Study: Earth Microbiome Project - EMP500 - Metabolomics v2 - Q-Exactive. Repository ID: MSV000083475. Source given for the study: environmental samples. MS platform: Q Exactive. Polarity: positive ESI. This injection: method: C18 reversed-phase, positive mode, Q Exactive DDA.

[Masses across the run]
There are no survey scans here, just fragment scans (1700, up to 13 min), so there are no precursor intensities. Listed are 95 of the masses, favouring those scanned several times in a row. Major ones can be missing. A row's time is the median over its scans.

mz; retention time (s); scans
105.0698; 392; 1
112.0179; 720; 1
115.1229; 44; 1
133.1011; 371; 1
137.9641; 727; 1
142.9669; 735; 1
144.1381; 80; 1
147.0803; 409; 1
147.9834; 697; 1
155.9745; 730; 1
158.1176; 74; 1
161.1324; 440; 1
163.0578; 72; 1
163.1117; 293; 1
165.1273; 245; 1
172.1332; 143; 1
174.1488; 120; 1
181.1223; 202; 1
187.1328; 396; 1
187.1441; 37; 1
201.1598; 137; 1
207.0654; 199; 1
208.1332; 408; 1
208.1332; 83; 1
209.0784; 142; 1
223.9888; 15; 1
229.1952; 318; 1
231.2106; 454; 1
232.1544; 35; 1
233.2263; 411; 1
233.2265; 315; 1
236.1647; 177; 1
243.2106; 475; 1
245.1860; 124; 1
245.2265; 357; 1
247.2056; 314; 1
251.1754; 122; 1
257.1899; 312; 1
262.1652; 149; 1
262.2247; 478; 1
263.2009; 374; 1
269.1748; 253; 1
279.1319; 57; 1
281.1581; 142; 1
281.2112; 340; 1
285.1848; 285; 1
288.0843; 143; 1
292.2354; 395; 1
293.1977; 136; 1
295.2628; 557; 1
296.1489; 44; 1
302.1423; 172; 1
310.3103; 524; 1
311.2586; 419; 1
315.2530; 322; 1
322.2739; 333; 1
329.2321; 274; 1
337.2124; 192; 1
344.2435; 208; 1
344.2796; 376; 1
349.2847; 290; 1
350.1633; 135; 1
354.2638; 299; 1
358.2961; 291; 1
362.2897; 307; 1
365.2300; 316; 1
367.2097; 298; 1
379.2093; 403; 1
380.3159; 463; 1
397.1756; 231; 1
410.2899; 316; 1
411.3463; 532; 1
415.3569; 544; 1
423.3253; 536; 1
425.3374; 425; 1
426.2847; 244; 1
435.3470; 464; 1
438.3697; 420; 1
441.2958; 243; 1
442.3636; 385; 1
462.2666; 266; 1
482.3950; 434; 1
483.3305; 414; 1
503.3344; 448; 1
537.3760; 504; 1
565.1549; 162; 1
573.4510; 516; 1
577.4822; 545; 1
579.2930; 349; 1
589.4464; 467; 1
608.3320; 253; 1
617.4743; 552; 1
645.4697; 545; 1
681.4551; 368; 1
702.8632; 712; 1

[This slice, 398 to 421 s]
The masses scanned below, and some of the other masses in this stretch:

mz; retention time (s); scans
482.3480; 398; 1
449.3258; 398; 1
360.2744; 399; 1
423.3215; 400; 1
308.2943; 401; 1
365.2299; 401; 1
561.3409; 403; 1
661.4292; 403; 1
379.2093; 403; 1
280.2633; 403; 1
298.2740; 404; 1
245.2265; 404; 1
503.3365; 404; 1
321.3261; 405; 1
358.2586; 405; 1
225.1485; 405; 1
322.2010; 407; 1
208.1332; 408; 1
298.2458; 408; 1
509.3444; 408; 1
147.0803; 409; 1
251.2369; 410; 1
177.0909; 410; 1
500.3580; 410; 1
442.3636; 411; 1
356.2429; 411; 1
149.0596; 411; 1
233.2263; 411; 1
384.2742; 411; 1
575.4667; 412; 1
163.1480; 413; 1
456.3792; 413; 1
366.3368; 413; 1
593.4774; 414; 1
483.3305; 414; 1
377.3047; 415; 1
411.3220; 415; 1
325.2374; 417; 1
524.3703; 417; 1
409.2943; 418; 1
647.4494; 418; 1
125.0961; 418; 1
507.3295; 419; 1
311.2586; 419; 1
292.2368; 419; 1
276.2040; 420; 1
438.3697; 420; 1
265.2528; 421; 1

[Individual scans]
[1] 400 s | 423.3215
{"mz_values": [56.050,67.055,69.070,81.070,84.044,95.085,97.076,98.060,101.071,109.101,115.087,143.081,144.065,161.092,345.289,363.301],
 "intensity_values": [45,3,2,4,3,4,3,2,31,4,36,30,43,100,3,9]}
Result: Likely formula C24H42N2O4 ([M+H]+, ion C24H43N2O4+). Class: Carboxylic acids and derivatives.
Peak assignments: 56.050 C3H6N+; 81.070 C6H9+; 95.085 C7H11+; 101.071 C4H9N2O+; 115.087 C5H11N2O+; 143.081 C6H11N2O2+; 144.065 C6H10NO3+; 161.092 C6H13N2O3+; 363.301 C22H39N2O2+ (loss of C2H4O2)

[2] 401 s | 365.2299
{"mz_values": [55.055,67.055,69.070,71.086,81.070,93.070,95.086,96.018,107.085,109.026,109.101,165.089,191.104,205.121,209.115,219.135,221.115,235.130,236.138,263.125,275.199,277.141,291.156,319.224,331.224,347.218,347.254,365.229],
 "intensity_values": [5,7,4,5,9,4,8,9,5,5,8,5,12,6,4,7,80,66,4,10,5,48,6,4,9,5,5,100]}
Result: Likely formula C19H34O5 ([M+Na]+, ion C19H34NaO5+).
Peak assignments: 55.055 C4H7+; 67.055 C5H7+; 69.070 C5H9+; 71.086 C5H11+; 81.070 C6H9+; 93.070 C7H9+; 95.086 C7H11+; 107.085 C8H11+; 109.026 C4H6NaO2+; 109.101 C8H13+; 165.089 C8H14NaO2+; 191.104 C10H16NaO2+ (loss of C9H18O3); 205.121 C11H18NaO2+ (loss of C8H16O3); 209.115 C10H18NaO3+ (loss of C9H16O2); 219.135 C12H20NaO2+ (loss of C7H14O3); 221.115 C11H18NaO3+ (loss of C8H16O2); 235.130 C12H20NaO3+ (loss of C7H14O2); 263.125 C13H20NaO4+ (loss of C6H14O); 275.199 C16H28NaO2+ (loss of C3H6O3); 277.141 C14H22NaO4+ (loss of C5H12O); 291.156 C15H24NaO4+ (loss of C4H10O); 319.224 C18H32NaO3+ (loss of CH2O2); 347.218 C19H32NaO4+ (loss of H2O); 365.229 C19H34NaO5+ precursor

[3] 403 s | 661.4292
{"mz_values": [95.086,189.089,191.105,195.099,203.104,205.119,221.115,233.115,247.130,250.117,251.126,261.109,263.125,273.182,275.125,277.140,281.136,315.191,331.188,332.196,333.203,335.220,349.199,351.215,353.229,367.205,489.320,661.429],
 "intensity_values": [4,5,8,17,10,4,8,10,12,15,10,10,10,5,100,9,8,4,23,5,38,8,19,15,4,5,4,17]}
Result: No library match. Candidate ion formulas, none certain: C36H62NaO9+ 0.12.

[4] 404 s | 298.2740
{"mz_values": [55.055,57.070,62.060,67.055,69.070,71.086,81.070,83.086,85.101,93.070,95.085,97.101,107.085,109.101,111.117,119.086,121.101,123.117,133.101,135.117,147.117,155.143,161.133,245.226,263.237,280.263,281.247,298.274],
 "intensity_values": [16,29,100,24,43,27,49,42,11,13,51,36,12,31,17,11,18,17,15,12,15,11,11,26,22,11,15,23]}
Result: [M+H]+ of NAE 16:1, C18H35NO2 (rule-based lipid annotation).
Peak assignments: 55.055 C4H7+; 57.070 C4H9+; 62.060 C2H8NO+; 67.055 C5H7+; 69.070 C5H9+; 71.086 C5H11+; 81.070 C6H9+; 83.086 C6H11+; 85.101 C6H13+; 93.070 C7H9+; 95.085 C7H11+; 97.101 C7H13+; 107.085 C8H11+; 109.101 C8H13+ (loss of C10H23NO2); 111.117 C8H15+ (loss of C10H21NO2); 119.086 C9H11+; 123.117 C9H15+ (loss of C9H21NO2); 135.117 C10H15+; 147.117 C11H15+; 155.143 C10H19O+ (loss of C8H17NO); 161.133 C12H17+; 245.226 C18H29+ (loss of 2 H2O + NH3); 263.237 C18H31O+ (loss of H2O + NH3); 280.263 C18H34NO+ (loss of H2O); 281.247 C18H33O2+ (loss of NH3); 298.274 C18H36NO2+ precursor

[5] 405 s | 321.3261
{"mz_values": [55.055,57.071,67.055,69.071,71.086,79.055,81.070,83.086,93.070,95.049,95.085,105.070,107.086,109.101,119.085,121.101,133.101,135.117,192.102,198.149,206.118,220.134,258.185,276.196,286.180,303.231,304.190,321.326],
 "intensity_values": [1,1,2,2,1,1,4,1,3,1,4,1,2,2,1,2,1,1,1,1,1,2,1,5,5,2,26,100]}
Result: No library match. No formula scored well. Low-mass fragments fit 135.117 C10H15+, 109.101 C8H13+, 107.086 C8H11+, 95.085 C7H11+, 95.049 C6H7O+, 93.070 C7H9+, 81.070 C6H9+.

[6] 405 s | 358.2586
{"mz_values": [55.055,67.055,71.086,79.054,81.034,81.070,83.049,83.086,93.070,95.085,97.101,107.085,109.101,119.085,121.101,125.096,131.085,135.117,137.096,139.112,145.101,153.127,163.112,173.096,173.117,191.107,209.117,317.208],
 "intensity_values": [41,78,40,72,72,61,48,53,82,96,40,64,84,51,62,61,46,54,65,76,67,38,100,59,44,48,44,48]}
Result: Best ion formula, uncertain: C19H36NO5+.
Peak assignments: 55.055 C4H7+; 67.055 C5H7+; 71.086 C5H11+; 79.054 C6H7+; 81.034 C5H5O+; 81.070 C6H9+; 83.049 C5H7O+; 83.086 C6H11+; 93.070 C7H9+; 95.085 C7H11+; 97.101 C7H13+; 107.085 C8H11+; 109.101 C8H13+; 119.085 C9H11+; 125.096 C8H13O+; 131.085 C10H11+; 135.117 C10H15+; 137.096 C9H13O+; 139.112 C9H15O+; 145.101 C11H13+; 153.127 C10H17O+; 163.112 C11H15O+; 173.096 C12H13O+; 173.117 C9H17O3+ (loss of C10H19NO2); 191.107 C12H15O2+

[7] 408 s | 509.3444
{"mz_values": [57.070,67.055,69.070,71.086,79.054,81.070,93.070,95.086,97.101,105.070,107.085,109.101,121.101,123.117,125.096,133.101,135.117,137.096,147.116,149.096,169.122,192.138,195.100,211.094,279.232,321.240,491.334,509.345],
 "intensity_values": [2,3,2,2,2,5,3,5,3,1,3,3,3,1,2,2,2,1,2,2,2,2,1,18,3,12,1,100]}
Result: Likely formula C27H50O7 ([M+Na]+, ion C27H50NaO7+).
Peak assignments: 57.070 C4H9+; 67.055 C5H7+; 69.070 C5H9+; 71.086 C5H11+; 79.054 C6H7+; 81.070 C6H9+; 93.070 C7H9+; 95.086 C7H11+; 97.101 C7H13+; 105.070 C8H9+; 107.085 C8H11+; 109.101 C8H13+; 123.117 C9H15+; 125.096 C8H13O+; 135.117 C10H15+; 137.096 C9H13O+; 147.116 C11H15+; 149.096 C10H13O+; 169.122 C10H17O2+; 195.100 C9H16NaO3+; 211.094 C9H16NaO4+; 279.232 C18H31O2+; 321.240 C18H34NaO3+ (loss of C9H16O4); 491.334 C27H48NaO6+ (loss of H2O); 509.345 C27H50NaO7+ precursor

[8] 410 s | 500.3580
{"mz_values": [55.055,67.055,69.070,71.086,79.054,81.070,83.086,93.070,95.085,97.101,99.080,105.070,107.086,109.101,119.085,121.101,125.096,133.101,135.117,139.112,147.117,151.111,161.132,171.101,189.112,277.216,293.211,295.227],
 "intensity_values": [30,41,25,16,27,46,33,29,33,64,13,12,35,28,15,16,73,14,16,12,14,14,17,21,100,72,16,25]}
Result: Likely formula C27H46O7 ([M+NH4]+, ion C27H50NO7+).
Peak assignments: 55.055 C4H7+; 67.055 C5H7+; 69.070 C5H9+; 71.086 C5H11+; 79.054 C6H7+; 81.070 C6H9+; 83.086 C6H11+; 93.070 C7H9+; 95.085 C7H11+; 97.101 C7H13+; 99.080 C6H11O+; 105.070 C8H9+; 107.086 C8H11+; 109.101 C8H13+; 119.085 C9H11+; 125.096 C8H13O+; 135.117 C10H15+; 139.112 C9H15O+; 147.117 C11H15+; 151.111 C10H15O+; 161.132 C12H17+; 171.101 C9H15O3+; 189.112 C9H17O4+; 277.216 C18H29O2+; 293.211 C18H29O3+; 295.227 C18H31O3+

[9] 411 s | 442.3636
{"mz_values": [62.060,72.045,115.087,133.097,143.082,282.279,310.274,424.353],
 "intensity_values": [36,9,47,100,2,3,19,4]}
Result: Best ion formula, uncertain: C24H48N3O4+.
Ranked candidates for C24H47N3O4 [M+H]+: CCC(C)CCCCCCCCC(=O)NC(CC(C)C)C(=O)NC(CCCN)C(=O)O (in silico) (0.07); CCCCCCCCCCCCC(=O)NC(C(=O)NC(CCCN)C(=O)O)C(C)CC (in silico) (0.04); something else (0.89)
Peak assignments: 62.060 C2H8NO+; 72.045 C3H6NO+; 115.087 C5H11N2O+; 310.274 C19H36NO2+ (loss of C5H12N2O2); 424.353 C24H46N3O3+ (loss of H2O)

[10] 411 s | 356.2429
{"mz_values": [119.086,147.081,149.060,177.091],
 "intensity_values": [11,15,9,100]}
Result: Composition C19H34NO5+; not identified further. Class: Benzodioxoles.
Peak assignments: 119.086 C9H11+; 147.081 C10H11O+; 149.060 C9H9O2+; 177.091 C11H13O2+

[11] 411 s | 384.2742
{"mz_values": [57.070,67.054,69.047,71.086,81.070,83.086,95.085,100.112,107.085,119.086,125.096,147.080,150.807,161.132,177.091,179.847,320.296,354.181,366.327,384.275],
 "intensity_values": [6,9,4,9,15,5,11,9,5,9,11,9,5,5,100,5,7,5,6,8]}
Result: Best ion formula, uncertain: C21H38NO5+.
Peak assignments: 57.070 C4H9+; 67.054 C5H7+; 71.086 C5H11+; 81.070 C6H9+; 83.086 C6H11+; 95.085 C7H11+; 100.112 C6H14N+; 107.085 C8H11+; 119.086 C9H11+; 125.096 C8H13O+; 147.080 C10H11O+; 161.132 C12H17+; 177.091 C11H13O2+; 384.275 C21H38NO5+ precursor

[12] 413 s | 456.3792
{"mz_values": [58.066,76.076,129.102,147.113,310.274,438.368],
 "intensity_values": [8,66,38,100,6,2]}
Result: Best ion formula, uncertain: C25H50N3O4+. This scan alone may not settle the call.
Peak assignments: 58.066 C3H8N+; 76.076 C3H10NO+; 129.102 C6H13N2O+; 147.113 C6H15N2O2+; 310.274 C19H36NO2+ (loss of C6H14N2O2)

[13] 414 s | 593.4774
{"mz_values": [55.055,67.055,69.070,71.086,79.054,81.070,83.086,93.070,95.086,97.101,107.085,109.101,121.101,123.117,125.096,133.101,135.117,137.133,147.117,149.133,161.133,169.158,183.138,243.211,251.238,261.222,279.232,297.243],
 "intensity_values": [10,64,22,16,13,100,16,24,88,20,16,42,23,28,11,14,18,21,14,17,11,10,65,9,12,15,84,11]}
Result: Composition C36H65O6+; not identified further.
Peak assignments: 55.055 C4H7+; 67.055 C5H7+; 69.070 C5H9+; 71.086 C5H11+; 79.054 C6H7+; 81.070 C6H9+; 83.086 C6H11+; 93.070 C7H9+; 95.086 C7H11+; 97.101 C7H13+; 107.085 C8H11+; 109.101 C8H13+; 123.117 C9H15+; 125.096 C8H13O+; 135.117 C10H15+; 137.133 C10H17+; 147.117 C11H15+; 149.133 C11H17+; 161.133 C12H17+; 169.158 C11H21O+; 183.138 C11H19O2+; 243.211 C18H27+; 261.222 C18H29O+; 279.232 C18H31O2+; 297.243 C18H33O3+

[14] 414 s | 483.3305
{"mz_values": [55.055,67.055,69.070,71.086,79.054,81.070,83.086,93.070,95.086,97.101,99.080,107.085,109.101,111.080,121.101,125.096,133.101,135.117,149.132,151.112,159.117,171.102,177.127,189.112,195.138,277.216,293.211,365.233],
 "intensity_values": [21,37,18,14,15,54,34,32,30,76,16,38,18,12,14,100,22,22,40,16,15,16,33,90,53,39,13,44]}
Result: Appears at about the same time as scan 8, and the two masses fit one molecule, C27H46O7, as [M+NH4]+ there and [M+H]+ here. Going by this scan only: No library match. Candidate ion formulas, none certain: C27H47O7+ 0.60. If right, neutral C27H46O7, [M+H]+. If C27H47O7+: peaks explained: 365.233 C21H33O5+, 293.211 C18H29O3+, 277.216 C18H29O2+, 195.138 C12H19O2+, 189.112 C9H17O4+, 177.127 C12H17O+, 171.102 C9H15O3+, 159.117 C12H15+, 151.112 C10H15O+, 149.132 C11H17+, 135.117 C10H15+, 125.096 C8H13O+, 111.080 C7H11O+, 109.101 C8H13+, 107.085 C8H11+, 99.080 C6H11O+, 97.101 C7H13+, 95.086 C7H11+, 93.070 C7H9+, 83.086 C6H11+, 81.070 C6H9+, 79.054 C6H7+, 71.086 C5H11+, 69.070 C5H9+, 67.055 C5H7+, 55.055 C4H7+.

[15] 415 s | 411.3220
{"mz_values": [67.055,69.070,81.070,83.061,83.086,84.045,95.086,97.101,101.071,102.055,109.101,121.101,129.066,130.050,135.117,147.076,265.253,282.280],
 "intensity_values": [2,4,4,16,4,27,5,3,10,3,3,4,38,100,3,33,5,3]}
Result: Likely formula C23H42N2O4 ([M+H]+, ion C23H43N2O4+). Class: Carboxylic acids and derivatives.
Peak assignments: 69.070 C5H9+; 83.061 C4H7N2+; 84.045 C4H6NO+; 95.086 C7H11+; 101.071 C4H9N2O+; 129.066 C5H9N2O2+; 130.050 C5H8NO3+; 147.076 C5H11N2O3+; 265.253 C18H33O+ (loss of C5H10N2O3)

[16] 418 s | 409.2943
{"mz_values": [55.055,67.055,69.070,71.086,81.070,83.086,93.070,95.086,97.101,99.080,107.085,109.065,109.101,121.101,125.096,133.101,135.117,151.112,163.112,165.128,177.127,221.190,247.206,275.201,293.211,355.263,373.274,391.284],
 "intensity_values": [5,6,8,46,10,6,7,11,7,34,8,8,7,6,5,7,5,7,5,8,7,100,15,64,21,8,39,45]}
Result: Best ion formula, uncertain: C24H41O5+.
Peak assignments: 55.055 C4H7+; 67.055 C5H7+; 69.070 C5H9+; 71.086 C5H11+; 81.070 C6H9+; 83.086 C6H11+; 93.070 C7H9+; 95.086 C7H11+; 97.101 C7H13+; 99.080 C6H11O+; 107.085 C8H11+; 109.065 C7H9O+; 109.101 C8H13+; 125.096 C8H13O+; 135.117 C10H15+; 151.112 C10H15O+; 163.112 C11H15O+; 165.128 C11H17O+; 177.127 C12H17O+; 221.190 C15H25O+ (loss of C9H16O4); 247.206 C17H27O+ (loss of C7H14O4); 275.201 C18H27O2+ (loss of C6H14O3); 293.211 C18H29O3+ (loss of C6H12O2); 355.263 C24H35O2+ (loss of 3 H2O); 373.274 C24H37O3+ (loss of 2 H2O); 391.284 C24H39O4+ (loss of H2O)

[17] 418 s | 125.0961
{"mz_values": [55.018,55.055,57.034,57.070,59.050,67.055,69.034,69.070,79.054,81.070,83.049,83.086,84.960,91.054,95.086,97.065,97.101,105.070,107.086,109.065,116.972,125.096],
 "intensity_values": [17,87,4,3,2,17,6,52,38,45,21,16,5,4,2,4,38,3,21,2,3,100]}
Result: Likely formula C8H12O ([M+H]+, ion C8H13O+).
Peak assignments: 55.018 C3H3O+ (loss of C5H10); 55.055 C4H7+ (loss of C4H6O); 57.034 C3H5O+ (loss of C5H8); 67.055 C5H7+ (loss of C3H6O); 69.034 C4H5O+ (loss of C4H8); 69.070 C5H9+ (loss of C3H4O); 79.054 C6H7+ (loss of C2H6O); 81.070 C6H9+ (loss of C2H4O); 83.049 C5H7O+ (loss of C3H6); 83.086 C6H11+ (loss of C2H2O); 91.054 C7H7+; 97.065 C6H9O+ (loss of C2H4); 97.101 C7H13+ (loss of CO); 107.086 C8H11+ (loss of H2O); 125.096 C8H13O+ precursor

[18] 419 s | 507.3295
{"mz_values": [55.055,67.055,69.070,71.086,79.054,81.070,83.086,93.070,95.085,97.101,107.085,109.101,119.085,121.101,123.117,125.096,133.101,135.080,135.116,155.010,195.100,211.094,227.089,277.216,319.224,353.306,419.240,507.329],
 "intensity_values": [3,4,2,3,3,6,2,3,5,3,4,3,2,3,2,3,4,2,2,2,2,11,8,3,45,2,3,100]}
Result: Likely formula C27H48O7 ([M+Na]+, ion C27H48NaO7+).
Peak assignments: 55.055 C4H7+; 67.055 C5H7+; 69.070 C5H9+; 71.086 C5H11+; 79.054 C6H7+; 81.070 C6H9+; 83.086 C6H11+; 93.070 C7H9+; 95.085 C7H11+; 97.101 C7H13+; 107.085 C8H11+; 109.101 C8H13+; 119.085 C9H11+; 123.117 C9H15+; 125.096 C8H13O+; 135.080 C9H11O+; 135.116 C10H15+; 195.100 C9H16NaO3+; 211.094 C9H16NaO4+; 227.089 C9H16NaO5+; 277.216 C18H29O2+; 319.224 C18H32NaO3+ (loss of C9H16O4); 353.306 C22H41O3+ (loss of C5H7NaO4); 419.240 C22H36NaO6+ (loss of C5H12O); 507.329 C27H48NaO7+ precursor

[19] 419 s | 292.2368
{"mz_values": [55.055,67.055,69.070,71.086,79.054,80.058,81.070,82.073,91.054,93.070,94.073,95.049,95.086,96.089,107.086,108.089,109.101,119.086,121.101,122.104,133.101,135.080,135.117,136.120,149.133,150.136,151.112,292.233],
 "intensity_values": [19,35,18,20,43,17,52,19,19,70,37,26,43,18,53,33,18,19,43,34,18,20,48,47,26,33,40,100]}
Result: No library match. No formula scored well. Low-mass fragments fit 151.112 C10H15O+, 149.133 C11H17+, 135.117 C10H15+, 135.080 C9H11O+, 119.086 C9H11+, 109.101 C8H13+, 107.086 C8H11+, 95.086 C7H11+, 95.049 C6H7O+, 93.070 C7H9+, 91.054 C7H7+, 81.070 C6H9+, 79.054 C6H7+, 71.086 C5H11+, 69.070 C5H9+, 67.055 C5H7+.

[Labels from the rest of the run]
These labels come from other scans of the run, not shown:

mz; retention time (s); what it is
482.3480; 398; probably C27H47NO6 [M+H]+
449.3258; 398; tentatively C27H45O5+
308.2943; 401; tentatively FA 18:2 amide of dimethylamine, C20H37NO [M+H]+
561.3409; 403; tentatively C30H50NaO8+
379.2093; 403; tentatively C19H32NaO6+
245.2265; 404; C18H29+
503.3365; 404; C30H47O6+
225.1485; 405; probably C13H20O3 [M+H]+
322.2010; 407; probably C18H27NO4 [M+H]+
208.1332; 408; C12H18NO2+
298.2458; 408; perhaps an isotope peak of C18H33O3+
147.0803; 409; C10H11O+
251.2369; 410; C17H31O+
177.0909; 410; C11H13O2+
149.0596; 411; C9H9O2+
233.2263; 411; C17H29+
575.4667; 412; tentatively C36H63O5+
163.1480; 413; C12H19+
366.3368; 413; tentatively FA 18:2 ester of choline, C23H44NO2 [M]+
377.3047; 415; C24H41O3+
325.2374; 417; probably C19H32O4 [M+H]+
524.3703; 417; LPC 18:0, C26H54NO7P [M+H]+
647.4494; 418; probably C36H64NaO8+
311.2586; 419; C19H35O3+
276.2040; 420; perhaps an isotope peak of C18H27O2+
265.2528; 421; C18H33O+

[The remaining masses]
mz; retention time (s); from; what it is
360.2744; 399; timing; probably [M+NH4]+ of the molecule that gives 365.2299 (C19H34O5)
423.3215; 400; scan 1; probably C24H42N2O4 [M+H]+
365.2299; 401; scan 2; probably C19H34O5 [M+Na]+
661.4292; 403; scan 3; no label
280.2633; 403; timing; probably [M+H-H2O]+ of the molecule that gives 298.2740 (NAE 16:1)
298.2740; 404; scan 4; NAE 16:1, C18H35NO2 [M+H]+
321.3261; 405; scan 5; no label
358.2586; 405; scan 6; tentatively C19H36NO5+
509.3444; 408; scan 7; probably C27H50O7 [M+Na]+
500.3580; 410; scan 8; probably C27H46O7 [M+NH4]+
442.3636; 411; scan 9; tentatively C24H48N3O4+
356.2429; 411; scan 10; C19H34NO5+
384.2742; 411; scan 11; tentatively C21H38NO5+
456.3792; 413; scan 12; tentatively C25H50N3O4+
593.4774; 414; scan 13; C36H65O6+
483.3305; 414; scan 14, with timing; probably [M+H]+ of the molecule that gives 500.3580 (C27H46O7)
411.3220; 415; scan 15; probably C23H42N2O4 [M+H]+
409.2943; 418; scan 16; tentatively C24H41O5+
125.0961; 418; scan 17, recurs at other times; probably C8H12O [M+H]+ (perhaps background, or a peak's tail)
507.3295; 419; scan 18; probably C27H48O7 [M+Na]+
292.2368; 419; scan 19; no label
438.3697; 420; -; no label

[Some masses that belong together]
- At 401 s, 2 masses probably come from one molecule, C19H34O5: 365.2299 [M+Na]+ and 360.2744 [M+NH4]+.
- At 404 s, 2 masses probably come from one molecule, NAE 16:1 (C18H35NO2): 298.2740 [M+H]+ and 280.2633 [M+H-H2O]+.
- At 410 s, 2 masses probably come from one molecule, C27H46O7: 500.3580 [M+NH4]+ and 483.3305 [M+H]+.